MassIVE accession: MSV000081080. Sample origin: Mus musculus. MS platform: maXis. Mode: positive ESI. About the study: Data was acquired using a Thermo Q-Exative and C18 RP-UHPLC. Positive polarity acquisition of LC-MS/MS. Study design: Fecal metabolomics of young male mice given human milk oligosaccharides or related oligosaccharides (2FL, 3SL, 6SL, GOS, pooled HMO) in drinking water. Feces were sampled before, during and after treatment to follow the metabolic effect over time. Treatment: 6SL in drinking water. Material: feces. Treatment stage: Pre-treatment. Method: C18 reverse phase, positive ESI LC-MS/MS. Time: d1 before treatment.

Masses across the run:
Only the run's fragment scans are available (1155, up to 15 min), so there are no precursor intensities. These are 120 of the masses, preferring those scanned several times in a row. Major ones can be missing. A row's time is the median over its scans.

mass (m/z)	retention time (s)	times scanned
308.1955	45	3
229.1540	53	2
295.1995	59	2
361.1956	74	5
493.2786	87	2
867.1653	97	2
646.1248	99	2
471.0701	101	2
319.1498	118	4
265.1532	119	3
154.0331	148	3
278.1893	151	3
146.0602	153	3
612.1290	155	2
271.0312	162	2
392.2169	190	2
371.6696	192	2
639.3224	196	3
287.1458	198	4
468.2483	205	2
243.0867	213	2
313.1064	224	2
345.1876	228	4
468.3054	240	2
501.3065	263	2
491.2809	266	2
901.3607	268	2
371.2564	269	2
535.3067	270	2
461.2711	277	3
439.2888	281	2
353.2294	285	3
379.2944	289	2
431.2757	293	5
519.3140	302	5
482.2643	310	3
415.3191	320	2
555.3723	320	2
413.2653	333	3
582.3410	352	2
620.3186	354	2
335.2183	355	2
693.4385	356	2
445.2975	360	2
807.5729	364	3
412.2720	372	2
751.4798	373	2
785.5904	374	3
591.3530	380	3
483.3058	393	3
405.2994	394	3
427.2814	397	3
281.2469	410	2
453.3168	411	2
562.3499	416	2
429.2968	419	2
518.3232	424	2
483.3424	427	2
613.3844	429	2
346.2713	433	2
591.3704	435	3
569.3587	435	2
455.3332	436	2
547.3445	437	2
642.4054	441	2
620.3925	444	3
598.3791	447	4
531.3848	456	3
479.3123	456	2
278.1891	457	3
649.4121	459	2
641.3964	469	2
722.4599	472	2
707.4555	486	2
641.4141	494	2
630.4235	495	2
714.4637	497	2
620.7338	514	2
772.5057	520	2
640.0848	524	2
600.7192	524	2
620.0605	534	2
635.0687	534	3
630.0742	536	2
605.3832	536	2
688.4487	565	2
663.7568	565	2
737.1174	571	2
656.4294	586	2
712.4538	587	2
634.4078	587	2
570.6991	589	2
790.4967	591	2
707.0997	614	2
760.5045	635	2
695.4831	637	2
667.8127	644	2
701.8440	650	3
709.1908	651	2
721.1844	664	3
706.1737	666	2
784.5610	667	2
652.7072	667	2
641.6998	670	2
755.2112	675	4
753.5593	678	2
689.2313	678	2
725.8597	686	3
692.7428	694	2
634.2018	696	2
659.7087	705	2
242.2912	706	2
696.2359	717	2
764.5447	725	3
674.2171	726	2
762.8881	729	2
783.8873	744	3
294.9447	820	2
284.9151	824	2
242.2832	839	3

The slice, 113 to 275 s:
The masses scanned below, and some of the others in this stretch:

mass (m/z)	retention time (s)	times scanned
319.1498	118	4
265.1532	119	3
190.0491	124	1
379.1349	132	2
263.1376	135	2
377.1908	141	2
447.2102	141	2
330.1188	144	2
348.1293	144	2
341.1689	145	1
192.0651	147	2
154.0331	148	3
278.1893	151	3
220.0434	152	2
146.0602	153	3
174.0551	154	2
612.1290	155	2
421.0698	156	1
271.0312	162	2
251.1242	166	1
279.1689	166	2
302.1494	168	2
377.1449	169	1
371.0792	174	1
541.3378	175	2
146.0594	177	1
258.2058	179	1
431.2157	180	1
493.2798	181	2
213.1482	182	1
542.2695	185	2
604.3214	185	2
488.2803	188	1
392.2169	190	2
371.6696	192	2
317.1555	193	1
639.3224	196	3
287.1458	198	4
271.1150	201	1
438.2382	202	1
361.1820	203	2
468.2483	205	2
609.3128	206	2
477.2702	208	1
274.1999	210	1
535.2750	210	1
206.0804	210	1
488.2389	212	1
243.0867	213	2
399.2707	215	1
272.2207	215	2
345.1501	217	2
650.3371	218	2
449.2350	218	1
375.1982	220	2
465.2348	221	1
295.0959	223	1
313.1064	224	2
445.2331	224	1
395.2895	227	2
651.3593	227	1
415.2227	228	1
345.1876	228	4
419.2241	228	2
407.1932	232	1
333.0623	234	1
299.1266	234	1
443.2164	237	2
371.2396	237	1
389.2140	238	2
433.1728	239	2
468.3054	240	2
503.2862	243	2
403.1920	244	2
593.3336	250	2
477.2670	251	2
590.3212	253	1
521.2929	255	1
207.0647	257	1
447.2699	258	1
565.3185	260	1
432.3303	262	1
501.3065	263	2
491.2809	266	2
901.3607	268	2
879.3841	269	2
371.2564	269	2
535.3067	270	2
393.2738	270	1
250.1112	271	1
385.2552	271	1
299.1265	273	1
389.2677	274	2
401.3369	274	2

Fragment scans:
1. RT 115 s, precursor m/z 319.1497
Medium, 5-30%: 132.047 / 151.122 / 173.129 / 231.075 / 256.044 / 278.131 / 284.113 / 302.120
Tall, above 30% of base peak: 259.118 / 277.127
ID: Tentative composition C14H19N6O3+. This scan alone may not settle the call.
Peak formulas, by exact mass: 151.122 = C9H15N2+; 231.075 = C12H11N2O3+ (C2H8N4 lost); 259.118 = C13H15N4O2+ (CH4N2O lost); 277.127 = C13H17N4O3+ (CH2N2 lost); 284.113 = C14H14N5O2+ (H2O + NH3 lost)

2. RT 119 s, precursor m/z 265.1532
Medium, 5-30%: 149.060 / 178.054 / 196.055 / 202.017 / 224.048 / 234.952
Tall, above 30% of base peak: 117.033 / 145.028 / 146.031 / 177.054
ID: Likely formula C14H20N2O3 ([M+H]+, ion C14H21N2O3+).
Peak formulas, by exact mass: 117.033 = C8H5O+; 145.028 = C9H5O2+; 149.060 = C9H9O2+; 177.054 = C10H9O3+ (C4H12N2 lost)
Candidates for C14H20N2O3 [M+H]+, with the chance of each: Feruloylputrescine, COc1cc(C=CC(=O)NCCCCN)ccc1O, p=37%; COc1ccc(C=CC(=O)NCCCCN)cc1O, p=13%; not listed, p=50%

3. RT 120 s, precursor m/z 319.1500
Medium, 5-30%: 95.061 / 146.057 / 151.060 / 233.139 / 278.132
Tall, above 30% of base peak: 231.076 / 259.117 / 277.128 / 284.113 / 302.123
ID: Tentative composition C14H19N6O3+. This scan alone may not settle the call.
Peak formulas, by exact mass: 95.061 = C5H7N2+; 146.057 = C4H8N3O3+; 151.060 = C6H7N4O+; 231.076 = C12H11N2O3+ (C2H8N4 lost); 233.139 = C12H17N4O+ (C2H2N2O2 lost); 259.117 = C13H15N4O2+ (CH4N2O lost); 277.128 = C13H17N4O3+ (CH2N2 lost); 284.113 = C14H14N5O2+ (H2O + NH3 lost); 302.123 = C14H16N5O3+ (NH3 lost)

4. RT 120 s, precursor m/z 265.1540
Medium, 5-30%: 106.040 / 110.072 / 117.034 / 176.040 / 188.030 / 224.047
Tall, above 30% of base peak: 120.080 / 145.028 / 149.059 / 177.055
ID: [M+H]+ of C14H20N2O3; a weak lead is Feruloylputrescine, COc1cc(C=CC(=O)NCCCCN)ccc1O or something close to it.
Peak formulas, by exact mass: 117.034 = C8H5O+; 120.080 = C8H10N+; 145.028 = C9H5O2+; 149.059 = C9H9O2+; 177.055 = C10H9O3+ (C4H12N2 lost)
Candidates for C14H20N2O3 [M+H]+, with the chance of each: Feruloylputrescine, COc1cc(C=CC(=O)NCCCCN)ccc1O, p=37%; COc1ccc(C=CC(=O)NCCCCN)cc1O, p=17%; not listed, p=46%

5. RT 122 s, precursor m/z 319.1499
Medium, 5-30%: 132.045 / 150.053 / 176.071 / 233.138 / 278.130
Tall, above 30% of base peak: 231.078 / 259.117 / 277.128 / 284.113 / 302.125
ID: Tentative composition C14H19N6O3+. This scan alone may not settle the call.
Peak formulas, by exact mass: 132.045 = C8H6NO+; 176.071 = C10H10NO2+; 231.078 = C12H11N2O3+ (C2H8N4 lost); 233.138 = C12H17N4O+ (C2H2N2O2 lost); 259.117 = C13H15N4O2+ (CH4N2O lost); 277.128 = C13H17N4O3+ (CH2N2 lost); 284.113 = C14H14N5O2+ (H2O + NH3 lost); 302.125 = C14H16N5O3+ (NH3 lost)

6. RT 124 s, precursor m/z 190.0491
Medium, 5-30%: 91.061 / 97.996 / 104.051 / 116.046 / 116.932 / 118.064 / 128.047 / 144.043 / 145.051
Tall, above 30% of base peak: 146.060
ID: Likely formula C10H7NO3 ([M+H]+, ion C10H8NO3+).
Peak formulas, by exact mass: 118.064 = C8H8N+ (C2O3 lost); 144.043 = C9H6NO+ (CH2O2 lost); 146.060 = C9H8NO+ (CO2 lost)

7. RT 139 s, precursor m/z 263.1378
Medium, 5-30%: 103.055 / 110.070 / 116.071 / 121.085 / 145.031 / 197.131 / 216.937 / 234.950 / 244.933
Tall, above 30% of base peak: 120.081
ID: Likely formula C14H18N2O3 ([M+H]+, ion C14H19N2O3+). Likely class: Carboxylic acids and derivatives.
Peak formulas, by exact mass: 103.055 = C8H7+; 116.071 = C5H10NO2+; 120.081 = C8H10N+

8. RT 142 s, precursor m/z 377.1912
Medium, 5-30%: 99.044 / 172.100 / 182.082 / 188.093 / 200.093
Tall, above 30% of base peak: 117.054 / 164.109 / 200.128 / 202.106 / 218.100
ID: Low-mass fragments fit 117.054 C5H9O3+.

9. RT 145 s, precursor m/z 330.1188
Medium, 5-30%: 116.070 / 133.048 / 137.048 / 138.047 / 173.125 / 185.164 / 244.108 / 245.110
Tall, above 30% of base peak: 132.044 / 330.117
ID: Tentative composition C15H16N5O4+. This scan alone may not settle the call.
Peak formulas, by exact mass: 116.070 = C5H10NO2+; 132.044 = C8H6NO+; 244.108 = C13H14N3O2+ (C2H2N2O2 lost); 330.117 = C15H16N5O4+ (precursor)

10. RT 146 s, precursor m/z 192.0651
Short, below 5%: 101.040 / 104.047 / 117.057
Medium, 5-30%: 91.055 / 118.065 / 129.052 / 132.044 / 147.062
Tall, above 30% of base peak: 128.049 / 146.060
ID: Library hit: (2-oxo-2,3-dihydro-1H-indol-3-yl)acetic acid; C10H9NO3; [M+H]+; O=C(O)CC1C(O)=Nc2ccccc21. The isomer 2-oxo-1,2,3,4-tetrahydroquinoline-4-carboxylic acid (O=C1CC(C(=O)O)c2ccccc2N1) fits about as well.
Peak formulas, by exact mass: 91.055 = C7H7+; 101.040 = C8H5+ (C2H5NO3 lost); 118.065 = C8H8N+ (C2H2O3 lost); 128.049 = C9H6N+ (CH2O2 + H2O lost); 132.044 = C8H6NO+ (C2H4O2 lost); 146.060 = C9H8NO+ (CH2O2 lost)

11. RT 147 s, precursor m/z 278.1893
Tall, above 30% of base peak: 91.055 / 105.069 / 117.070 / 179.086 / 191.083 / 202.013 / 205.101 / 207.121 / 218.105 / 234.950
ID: Composition C20H24N+; not identified further. Much of the strong signal is not assigned to this ion.

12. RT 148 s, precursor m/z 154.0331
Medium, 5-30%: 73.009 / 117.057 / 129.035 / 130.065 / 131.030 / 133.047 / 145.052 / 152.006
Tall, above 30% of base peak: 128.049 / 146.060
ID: Not annotated.

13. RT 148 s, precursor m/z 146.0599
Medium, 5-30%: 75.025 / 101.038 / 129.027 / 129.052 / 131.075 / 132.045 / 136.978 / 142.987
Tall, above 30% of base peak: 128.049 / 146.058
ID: Mass differences fit H2O to 128.049, CH3NO to 101.038. Candidate ion formulas, none certain: C9H8NO+ 0.94. Top candidate: [M+H]+ of C9H7NO. Assuming C9H8NO+: peaks explained: 132.045 C8H6NO+, 128.049 C9H6N+, 101.038 C8H5+.

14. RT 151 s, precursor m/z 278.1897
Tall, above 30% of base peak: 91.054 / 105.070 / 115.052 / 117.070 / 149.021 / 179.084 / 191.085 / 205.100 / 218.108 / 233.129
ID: Composition C20H24N+; not identified further. This scan alone may not settle the call. Much of the strong signal is not assigned to this ion.

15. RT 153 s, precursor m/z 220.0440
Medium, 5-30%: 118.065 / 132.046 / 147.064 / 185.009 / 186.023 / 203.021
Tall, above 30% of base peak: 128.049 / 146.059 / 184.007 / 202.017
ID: Tentative composition C11H10NO2S+. This scan alone may not settle the call.

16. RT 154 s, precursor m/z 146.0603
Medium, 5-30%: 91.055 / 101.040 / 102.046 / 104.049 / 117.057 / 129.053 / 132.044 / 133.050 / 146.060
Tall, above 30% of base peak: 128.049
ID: Composition C9H8NO+; not identified further. This scan alone may not settle the call.
Peak formulas, by exact mass: 91.055 = C7H7+ (C2HNO lost); 101.040 = C8H5+ (CH3NO lost); 104.049 = C7H6N+ (C2H2O lost); 128.049 = C9H6N+ (H2O lost); 132.044 = C8H6NO+ (CH2 lost); 146.060 = C9H8NO+ (precursor)

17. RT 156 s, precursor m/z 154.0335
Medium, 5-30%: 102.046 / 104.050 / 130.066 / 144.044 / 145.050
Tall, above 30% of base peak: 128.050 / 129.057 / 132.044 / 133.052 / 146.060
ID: Low-mass fragments fit 104.050 C7H6N+.

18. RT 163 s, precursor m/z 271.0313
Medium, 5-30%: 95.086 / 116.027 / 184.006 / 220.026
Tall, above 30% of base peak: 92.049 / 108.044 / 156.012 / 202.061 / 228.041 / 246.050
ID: Likely sulfamethizole, Cc1nnc(NS(=O)(=O)c2ccc(N)cc2)s1 (C9H10N4O2S2, [M+H]+).

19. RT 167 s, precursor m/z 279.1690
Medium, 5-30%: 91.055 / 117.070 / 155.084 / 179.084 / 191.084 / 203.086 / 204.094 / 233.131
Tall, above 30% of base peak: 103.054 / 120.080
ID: [M+H]+ of C15H22N2O3; a weak lead is Phenylalanylisoleucine, CCC(C)C(NC(=O)C(N)Cc1ccccc1)C(=O)O or something close to it. Likely class: Carboxylic acids and derivatives.
Peak formulas, by exact mass: 91.055 = C7H7+; 103.054 = C8H7+; 117.070 = C9H9+; 120.080 = C8H10N+; 155.084 = C12H11+; 179.084 = C14H11+

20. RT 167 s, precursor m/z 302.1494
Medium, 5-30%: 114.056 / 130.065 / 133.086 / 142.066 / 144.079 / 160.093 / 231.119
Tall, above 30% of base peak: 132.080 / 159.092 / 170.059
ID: [M+H]+ of C16H19N3O3; probably trp-pro, NC(Cc1c[nH]c2ccccc12)C(=O)N1CCCC1C(=O)O or a near isomer. Likely class: Carboxylic acids and derivatives.
Peak formulas, by exact mass: 114.056 = C5H8NO2+; 130.065 = C9H8N+; 132.080 = C9H10N+; 142.066 = C10H8N+; 159.092 = C10H11N2+; 170.059 = C11H8NO+

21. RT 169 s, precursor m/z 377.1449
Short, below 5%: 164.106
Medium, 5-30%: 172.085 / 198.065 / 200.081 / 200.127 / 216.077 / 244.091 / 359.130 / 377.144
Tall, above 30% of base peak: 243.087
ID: Best structure, with high confidence: Riboflavin, Cc1cc2nc3c(=O)[nH]c(=O)nc-3n(CC(O)C(O)C(O)CO)c2cc1C (C17H20N4O6, [M+H]+). Likely class: Pteridines and derivatives.
Peak formulas, by exact mass: 164.106 = C10H14NO+; 172.085 = C10H10N3+; 198.065 = C11H8N3O+; 200.081 = C11H10N3O+; 216.077 = C11H10N3O2+; 377.144 = C17H21N4O6+ (precursor)
Candidates for C17H20N4O6 [M+H]+, with the chance of each: Riboflavin, Cc1cc2nc3c(=O)[nH]c(=O)nc-3n(CC(O)C(O)C(O)CO)c2cc1C, p=92%; not listed, p=8%

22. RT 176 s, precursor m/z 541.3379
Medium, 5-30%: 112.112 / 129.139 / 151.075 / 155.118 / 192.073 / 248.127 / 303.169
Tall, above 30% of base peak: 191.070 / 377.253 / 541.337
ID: Likely formula C30H44N4O5 ([M+H]+, ion C30H45N4O5+).
Peak formulas, by exact mass: 112.112 = C7H14N+; 129.139 = C7H17N2+; 151.075 = C9H11O2+; 155.118 = C8H15N2O+; 191.070 = C11H11O3+; 303.169 = C17H23N2O3+; 377.253 = C20H33N4O3+; 541.337 = C30H45N4O5+ (precursor)

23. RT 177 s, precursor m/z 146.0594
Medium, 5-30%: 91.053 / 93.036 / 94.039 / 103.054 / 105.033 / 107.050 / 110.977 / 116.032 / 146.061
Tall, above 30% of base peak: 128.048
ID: Composition C9H8NO+; not identified further.
Peak formulas, by exact mass: 91.053 = C7H7+ (C2HNO lost); 103.054 = C8H7+ (HNCO lost); 105.033 = C7H5O+ (C2H3N lost); 107.050 = C7H7O+ (C2HN lost); 128.048 = C9H6N+ (H2O lost); 146.061 = C9H8NO+ (precursor)

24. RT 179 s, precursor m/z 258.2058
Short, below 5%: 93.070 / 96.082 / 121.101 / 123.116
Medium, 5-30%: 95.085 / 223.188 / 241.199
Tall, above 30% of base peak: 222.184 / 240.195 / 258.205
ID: Likely formula C14H27NO3 ([M+H]+, ion C14H28NO3+).
Peak formulas, by exact mass: 95.085 = C7H11+; 123.116 = C9H15+; 222.184 = C14H24NO+ (2 H2O lost); 240.195 = C14H26NO2+ (H2O lost); 258.205 = C14H28NO3+ (precursor)
Candidates for C14H27NO3 [M+H]+, with the chance of each: CC1NC(CCCCCCCC(=O)O)CCC1O, p=12%; not listed, p=88%

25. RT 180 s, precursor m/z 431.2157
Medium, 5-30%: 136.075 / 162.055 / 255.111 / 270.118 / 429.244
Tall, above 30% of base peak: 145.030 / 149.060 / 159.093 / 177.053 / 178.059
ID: Tentative composition C23H31N2O6+. This scan alone may not settle the call.
Peak formulas, by exact mass: 136.075 = C8H10NO+; 145.030 = C9H5O2+; 149.060 = C9H9O2+; 162.055 = C9H8NO2+; 177.053 = C10H9O3+

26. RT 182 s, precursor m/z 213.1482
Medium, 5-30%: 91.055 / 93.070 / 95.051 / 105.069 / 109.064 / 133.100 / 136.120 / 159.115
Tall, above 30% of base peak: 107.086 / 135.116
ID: Composition C12H21O3+; not identified further.
Peak formulas, by exact mass: 91.055 = C7H7+; 93.070 = C7H9+; 105.069 = C8H9+; 107.086 = C8H11+; 109.064 = C7H9O+; 133.100 = C10H13+; 135.116 = C10H15+ (C2H6O3 lost)
Candidates for C12H20O3 [M+H]+, with the chance of each: Dihydrojasmonic Acid, CCCCCC1C(=O)CCC1CC(=O)O, p=18%; not listed, p=82%

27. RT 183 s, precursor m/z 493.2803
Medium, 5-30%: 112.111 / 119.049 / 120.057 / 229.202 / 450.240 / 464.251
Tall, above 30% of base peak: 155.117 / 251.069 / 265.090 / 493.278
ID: [M+H]+ of C28H36N4O4; a weak lead is O=C1C2c3cc(ccc3OC2c2ccc(O)cc2)C2CC(O)=NCCCN1CCCCNCCCN2 or something close to it.
Peak formulas, by exact mass: 112.111 = C7H14N+; 119.049 = C8H7O+; 120.057 = C6H6N3+; 155.117 = C8H15N2O+; 229.202 = C11H25N4O+; 450.240 = C26H32N3O4+ (C2H5N lost); 464.251 = C27H34N3O4+ (CH3N lost); 493.278 = C28H37N4O4+ (precursor)
Candidates for C28H36N4O4 [M+H]+, with the chance of each: O=C1C2c3cc(ccc3OC2c2ccc(O)cc2)C2CC(O)=NCCCN1CCCCNCCCN2, p=35%; O=C1CC2NCCCNCCCCN(CCCN1)C(=O)C=Cc1ccc(O)c(c1)Oc1ccc2cc1, p=12%; O=C1CC2NCCCNCCCCN(CCCN1)C(=O)C1c3c(cccc32)OC1c1ccc(O)cc1, p=11%; O=C1CC2NCCCCNCCCN(CCCN1)C(=O)C1c3cc2ccc3OC1c1ccc(O)cc1, p=6%; not listed, p=36%

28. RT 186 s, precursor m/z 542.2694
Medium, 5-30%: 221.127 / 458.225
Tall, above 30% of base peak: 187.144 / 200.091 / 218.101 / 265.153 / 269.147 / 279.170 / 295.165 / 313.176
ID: Likely formula C25H39N3O10 ([M+H]+, ion C25H40N3O10+). Likely class: Carboxylic acids and derivatives.
Peak formulas, by exact mass: 187.144 = C9H19N2O2+; 200.091 = C9H14NO4+; 218.101 = C9H16NO5+; 221.127 = C12H17N2O2+; 265.153 = C14H21N2O3+; 279.170 = C15H23N2O3+; 295.165 = C15H23N2O4+; 313.176 = C15H25N2O5+
Candidates for C25H39N3O10 [M+H]+, with the chance of each: CC(C)CC(NC(=O)C(NCC(=O)C(O)C(O)C(O)CO)C(C)O)C(=O)NC(Cc1ccccc1)C(=O)O (in silico), p=18%; CCC(C)C(NC(=O)C(NCC(=O)C(O)C(O)C(O)CO)C(C)O)C(=O)NC(Cc1ccccc1)C(=O)O (in silico), p=3%; not listed, p=79%

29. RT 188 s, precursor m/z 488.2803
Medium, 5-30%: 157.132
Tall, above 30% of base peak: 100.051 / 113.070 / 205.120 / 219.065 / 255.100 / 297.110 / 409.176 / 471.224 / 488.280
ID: No annotation.

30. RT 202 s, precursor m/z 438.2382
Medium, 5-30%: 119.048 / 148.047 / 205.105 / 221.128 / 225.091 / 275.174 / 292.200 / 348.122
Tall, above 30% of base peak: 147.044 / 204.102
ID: Level 3: C25H31N3O4 | [M+H]+ | Dicoumaroyl Spermidine or isomer | O=C(C=Cc1ccc(O)cc1)NCCCCNCCCNC(=O)C=Cc1ccc(O)cc1. Compound class: Benzenoids > Benzene and substituted derivatives.
Peak formulas, by exact mass: 119.048 = C8H7O+; 147.044 = C9H7O2+; 204.102 = C12H14NO2+; 221.128 = C12H17N2O2+; 275.174 = C16H23N2O2+; 292.200 = C16H26N3O2+

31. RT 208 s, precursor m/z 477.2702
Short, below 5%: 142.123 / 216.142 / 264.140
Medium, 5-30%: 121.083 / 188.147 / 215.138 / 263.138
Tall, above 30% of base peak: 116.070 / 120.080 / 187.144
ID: Likely formula C24H36N4O6 ([M+H]+, ion C24H37N4O6+). Likely class: Polypeptides.
Peak formulas, by exact mass: 116.070 = C5H10NO2+; 120.080 = C8H10N+; 142.123 = C8H16NO+; 187.144 = C9H19N2O2+; 215.138 = C10H19N2O3+; 263.138 = C14H19N2O3+
Candidates for C24H36N4O6 [M+H]+, with the chance of each: CCC(C)C(NC(=O)C(N)C(C)O)C(=O)NC(Cc1ccccc1)C(=O)N1CCCC1C(=O)O (in silico), p=13%; CC(C)CC(NC(=O)C(N)C(C)O)C(=O)NC(Cc1ccccc1)C(=O)N1CCCC1C(=O)O (in silico), p=8%; not listed, p=79%

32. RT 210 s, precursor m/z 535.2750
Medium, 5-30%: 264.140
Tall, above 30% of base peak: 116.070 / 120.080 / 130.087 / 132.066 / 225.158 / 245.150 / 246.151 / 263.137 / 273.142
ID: Likely formula C26H38N4O8 ([M+H]+, ion C26H39N4O8+). Likely class: Polypeptides.
Peak formulas, by exact mass: 116.070 = C5H10NO2+; 120.080 = C8H10N+; 130.087 = C6H12NO2+; 132.066 = C5H10NO3+; 225.158 = C12H21N2O2+; 245.150 = C11H21N2O4+; 273.142 = C7H21N4O7+

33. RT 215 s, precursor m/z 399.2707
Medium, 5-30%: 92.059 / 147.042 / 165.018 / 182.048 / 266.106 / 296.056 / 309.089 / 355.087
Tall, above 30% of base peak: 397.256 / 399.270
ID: No annotation.

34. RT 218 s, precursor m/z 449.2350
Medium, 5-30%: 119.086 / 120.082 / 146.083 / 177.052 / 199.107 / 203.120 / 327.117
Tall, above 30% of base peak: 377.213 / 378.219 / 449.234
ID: Low-mass fragments fit 120.082 C8H10N+, 119.086 C9H11+.

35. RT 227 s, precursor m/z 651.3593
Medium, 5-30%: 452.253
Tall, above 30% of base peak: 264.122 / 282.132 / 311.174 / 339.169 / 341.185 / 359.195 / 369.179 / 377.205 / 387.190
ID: Likely formula C32H50N4O10 ([M+H]+, ion C32H51N4O10+). Likely class: Carboxylic acids and derivatives.
Peak formulas, by exact mass: 264.122 = C14H18NO4+; 311.174 = C19H23N2O2+; 339.169 = C20H23N2O3+; 341.185 = C20H25N2O3+
Candidates for C32H50N4O10 [M+H]+, with the chance of each: CC(C)CC(NC(=O)C(Cc1ccccc1)NCC(=O)C(O)C(O)C(O)CO)C(=O)NC(CC(C)C)C(=O)N1CCCC1C(=O)O (in silico), p=18%; not listed, p=82%

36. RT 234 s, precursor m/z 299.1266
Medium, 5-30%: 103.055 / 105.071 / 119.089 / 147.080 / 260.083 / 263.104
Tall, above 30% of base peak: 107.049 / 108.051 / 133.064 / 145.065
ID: Mass differences fit 2 H2O to 263.104. Low-mass fragments fit 105.071 C8H9+, 103.055 C8H7+. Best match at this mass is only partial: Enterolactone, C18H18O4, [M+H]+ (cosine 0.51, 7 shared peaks).

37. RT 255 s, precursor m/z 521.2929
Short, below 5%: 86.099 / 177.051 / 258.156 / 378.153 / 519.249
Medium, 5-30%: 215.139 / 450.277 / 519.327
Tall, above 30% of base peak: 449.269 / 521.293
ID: No confident match or formula.

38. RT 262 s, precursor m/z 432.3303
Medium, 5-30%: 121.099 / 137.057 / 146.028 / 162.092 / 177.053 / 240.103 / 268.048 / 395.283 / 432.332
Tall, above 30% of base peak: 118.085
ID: Low-mass fragments fit 118.085 C5H12NO2+. Candidate ion formulas, none certain: C23H46NO6+ 0.19.

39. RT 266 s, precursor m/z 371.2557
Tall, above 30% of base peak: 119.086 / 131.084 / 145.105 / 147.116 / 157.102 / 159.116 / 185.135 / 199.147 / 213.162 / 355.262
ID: Composition C24H35O3+; not identified further.

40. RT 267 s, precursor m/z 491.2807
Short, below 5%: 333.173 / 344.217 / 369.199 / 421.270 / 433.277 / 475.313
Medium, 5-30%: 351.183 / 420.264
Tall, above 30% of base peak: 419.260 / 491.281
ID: Tentative composition C22H44NaO10+.
Peak formulas, by exact mass: 419.260 = C19H40NaO8+ (C3H4O2 lost); 491.281 = C22H44NaO10+ (precursor)
Candidates for C22H44O10 [M+Na]+, with the chance of each: CCC(C)COCCOCCOCCOCCOCCOCCOCCOCCC(=O)O, p=46%; not listed, p=54%

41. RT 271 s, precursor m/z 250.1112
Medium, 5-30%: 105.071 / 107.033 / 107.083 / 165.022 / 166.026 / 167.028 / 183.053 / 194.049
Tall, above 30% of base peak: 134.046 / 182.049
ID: Tentative composition C11H16N5S+. Likely class: Imidazopyrimidines.
Peak formulas, by exact mass: 105.071 = C8H9+; 134.046 = C5H4N5+; 165.022 = C6H5N4S+ (C5H11N lost); 182.049 = C6H8N5S+ (C5H8 lost); 194.049 = C7H8N5S+ (C4H8 lost)
Candidates for C11H15N5S [M+H]+, with the chance of each: N-(3-methylbut-2-enyl)-2-methylsulfanyl-7H-purin-6-amine, CSc1nc(NCC=C(C)C)c2[nH]cnc2n1, p=38%; not listed, p=62%

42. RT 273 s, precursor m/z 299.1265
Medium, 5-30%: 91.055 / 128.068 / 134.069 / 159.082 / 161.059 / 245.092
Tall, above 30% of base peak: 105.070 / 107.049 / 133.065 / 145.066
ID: Composition C18H19O4+; not identified further.

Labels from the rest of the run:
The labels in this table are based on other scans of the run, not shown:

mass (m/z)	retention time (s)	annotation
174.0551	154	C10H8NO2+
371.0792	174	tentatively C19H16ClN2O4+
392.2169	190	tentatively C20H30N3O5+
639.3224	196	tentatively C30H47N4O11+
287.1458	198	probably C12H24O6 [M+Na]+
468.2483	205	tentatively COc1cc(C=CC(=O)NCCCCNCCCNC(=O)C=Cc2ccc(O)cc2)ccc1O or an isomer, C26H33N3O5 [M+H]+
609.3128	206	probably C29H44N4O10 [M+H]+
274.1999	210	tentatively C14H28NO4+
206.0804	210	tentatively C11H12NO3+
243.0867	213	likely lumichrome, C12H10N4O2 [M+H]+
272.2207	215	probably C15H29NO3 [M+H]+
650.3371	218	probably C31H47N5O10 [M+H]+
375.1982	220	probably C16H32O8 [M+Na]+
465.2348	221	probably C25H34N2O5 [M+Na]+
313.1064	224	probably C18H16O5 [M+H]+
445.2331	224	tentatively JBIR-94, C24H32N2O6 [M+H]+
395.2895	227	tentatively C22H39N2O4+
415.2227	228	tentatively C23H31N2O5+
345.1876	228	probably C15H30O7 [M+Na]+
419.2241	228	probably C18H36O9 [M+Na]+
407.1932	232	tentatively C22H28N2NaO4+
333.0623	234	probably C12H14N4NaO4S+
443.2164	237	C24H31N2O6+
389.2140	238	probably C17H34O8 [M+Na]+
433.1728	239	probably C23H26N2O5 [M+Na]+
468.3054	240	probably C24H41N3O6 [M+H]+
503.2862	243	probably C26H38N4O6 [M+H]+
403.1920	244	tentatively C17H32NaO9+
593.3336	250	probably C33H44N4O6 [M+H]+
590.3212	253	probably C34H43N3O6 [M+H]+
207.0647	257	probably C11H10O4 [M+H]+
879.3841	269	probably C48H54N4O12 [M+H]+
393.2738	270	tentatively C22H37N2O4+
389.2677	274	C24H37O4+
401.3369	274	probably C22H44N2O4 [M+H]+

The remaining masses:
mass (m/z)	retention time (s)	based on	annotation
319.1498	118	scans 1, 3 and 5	tentatively C14H19N6O3+
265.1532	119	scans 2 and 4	tentatively Feruloylputrescine or an isomer, C14H20N2O3 [M+H]+
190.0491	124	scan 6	probably C10H7NO3 [M+H]+
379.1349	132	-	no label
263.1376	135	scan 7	probably C14H18N2O3 [M+H]+
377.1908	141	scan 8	no label
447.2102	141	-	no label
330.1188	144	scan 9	tentatively C15H16N5O4+
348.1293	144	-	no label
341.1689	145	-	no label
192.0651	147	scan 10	putatively (2-oxo-2,3-dihydro-1H-indol-3-yl)acetic acid or an isomer, C10H9NO3 [M+H]+
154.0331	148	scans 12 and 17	no label
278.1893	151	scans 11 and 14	probably C20H24N+ (the spectrum may be mixed)
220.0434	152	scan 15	tentatively C11H10NO2S+
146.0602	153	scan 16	probably C9H8NO+
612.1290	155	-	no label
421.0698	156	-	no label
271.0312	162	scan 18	likely sulfamethizole, C9H10N4O2S2 [M+H]+, often an added standard
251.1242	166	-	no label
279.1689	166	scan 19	tentatively Phenylalanylisoleucine or an isomer, C15H22N2O3 [M+H]+
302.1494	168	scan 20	likely trp-pro or an isomer, C16H19N3O3 [M+H]+
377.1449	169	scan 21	Riboflavin, C17H20N4O6 [M+H]+
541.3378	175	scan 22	probably C30H44N4O5 [M+H]+
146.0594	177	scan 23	C9H8NO+
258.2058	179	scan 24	probably C14H27NO3 [M+H]+
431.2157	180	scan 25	tentatively C23H31N2O6+
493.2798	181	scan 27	tentatively O=C1C2c3cc(ccc3OC2c2ccc(O)cc2)C2CC(O)=NCCCN1CCCCNCCCN2 or an isomer, C28H36N4O4 [M+H]+
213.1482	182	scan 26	C12H21O3+
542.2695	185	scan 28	probably C25H39N3O10 [M+H]+
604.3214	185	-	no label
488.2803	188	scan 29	no label
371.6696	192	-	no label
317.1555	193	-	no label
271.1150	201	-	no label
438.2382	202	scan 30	tentatively Dicoumaroyl Spermidine or an isomer, C25H31N3O4 [M+H]+
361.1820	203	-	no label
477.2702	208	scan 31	probably C24H36N4O6 [M+H]+
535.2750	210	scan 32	probably C26H38N4O8 [M+H]+
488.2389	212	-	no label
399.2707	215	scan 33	no label
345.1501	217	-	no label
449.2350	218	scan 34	no label
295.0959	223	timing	probably [M+H-H2O]+ of the molecule that gives 313.1064 (C18H16O5)
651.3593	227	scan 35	probably C32H50N4O10 [M+H]+
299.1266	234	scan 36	no label
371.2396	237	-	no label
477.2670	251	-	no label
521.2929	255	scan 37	no label
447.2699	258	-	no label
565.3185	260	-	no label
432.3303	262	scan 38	no label
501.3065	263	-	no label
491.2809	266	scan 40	tentatively C22H44NaO10+
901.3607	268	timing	probably [M+Na]+ of the molecule that gives 879.3841 (C48H54N4O12)
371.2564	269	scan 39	probably C24H35O3+
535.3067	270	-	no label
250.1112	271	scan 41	tentatively C11H16N5S+
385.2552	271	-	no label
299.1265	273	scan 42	probably C18H19O4+

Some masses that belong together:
- At 224 s, 2 masses probably come from one molecule, C18H16O5: 313.1064 [M+H]+ and 295.0959 [M+H-H2O]+.
- At 269 s, 2 masses probably come from one molecule, C48H54N4O12: 879.3841 [M+H]+ and 901.3607 [M+Na]+.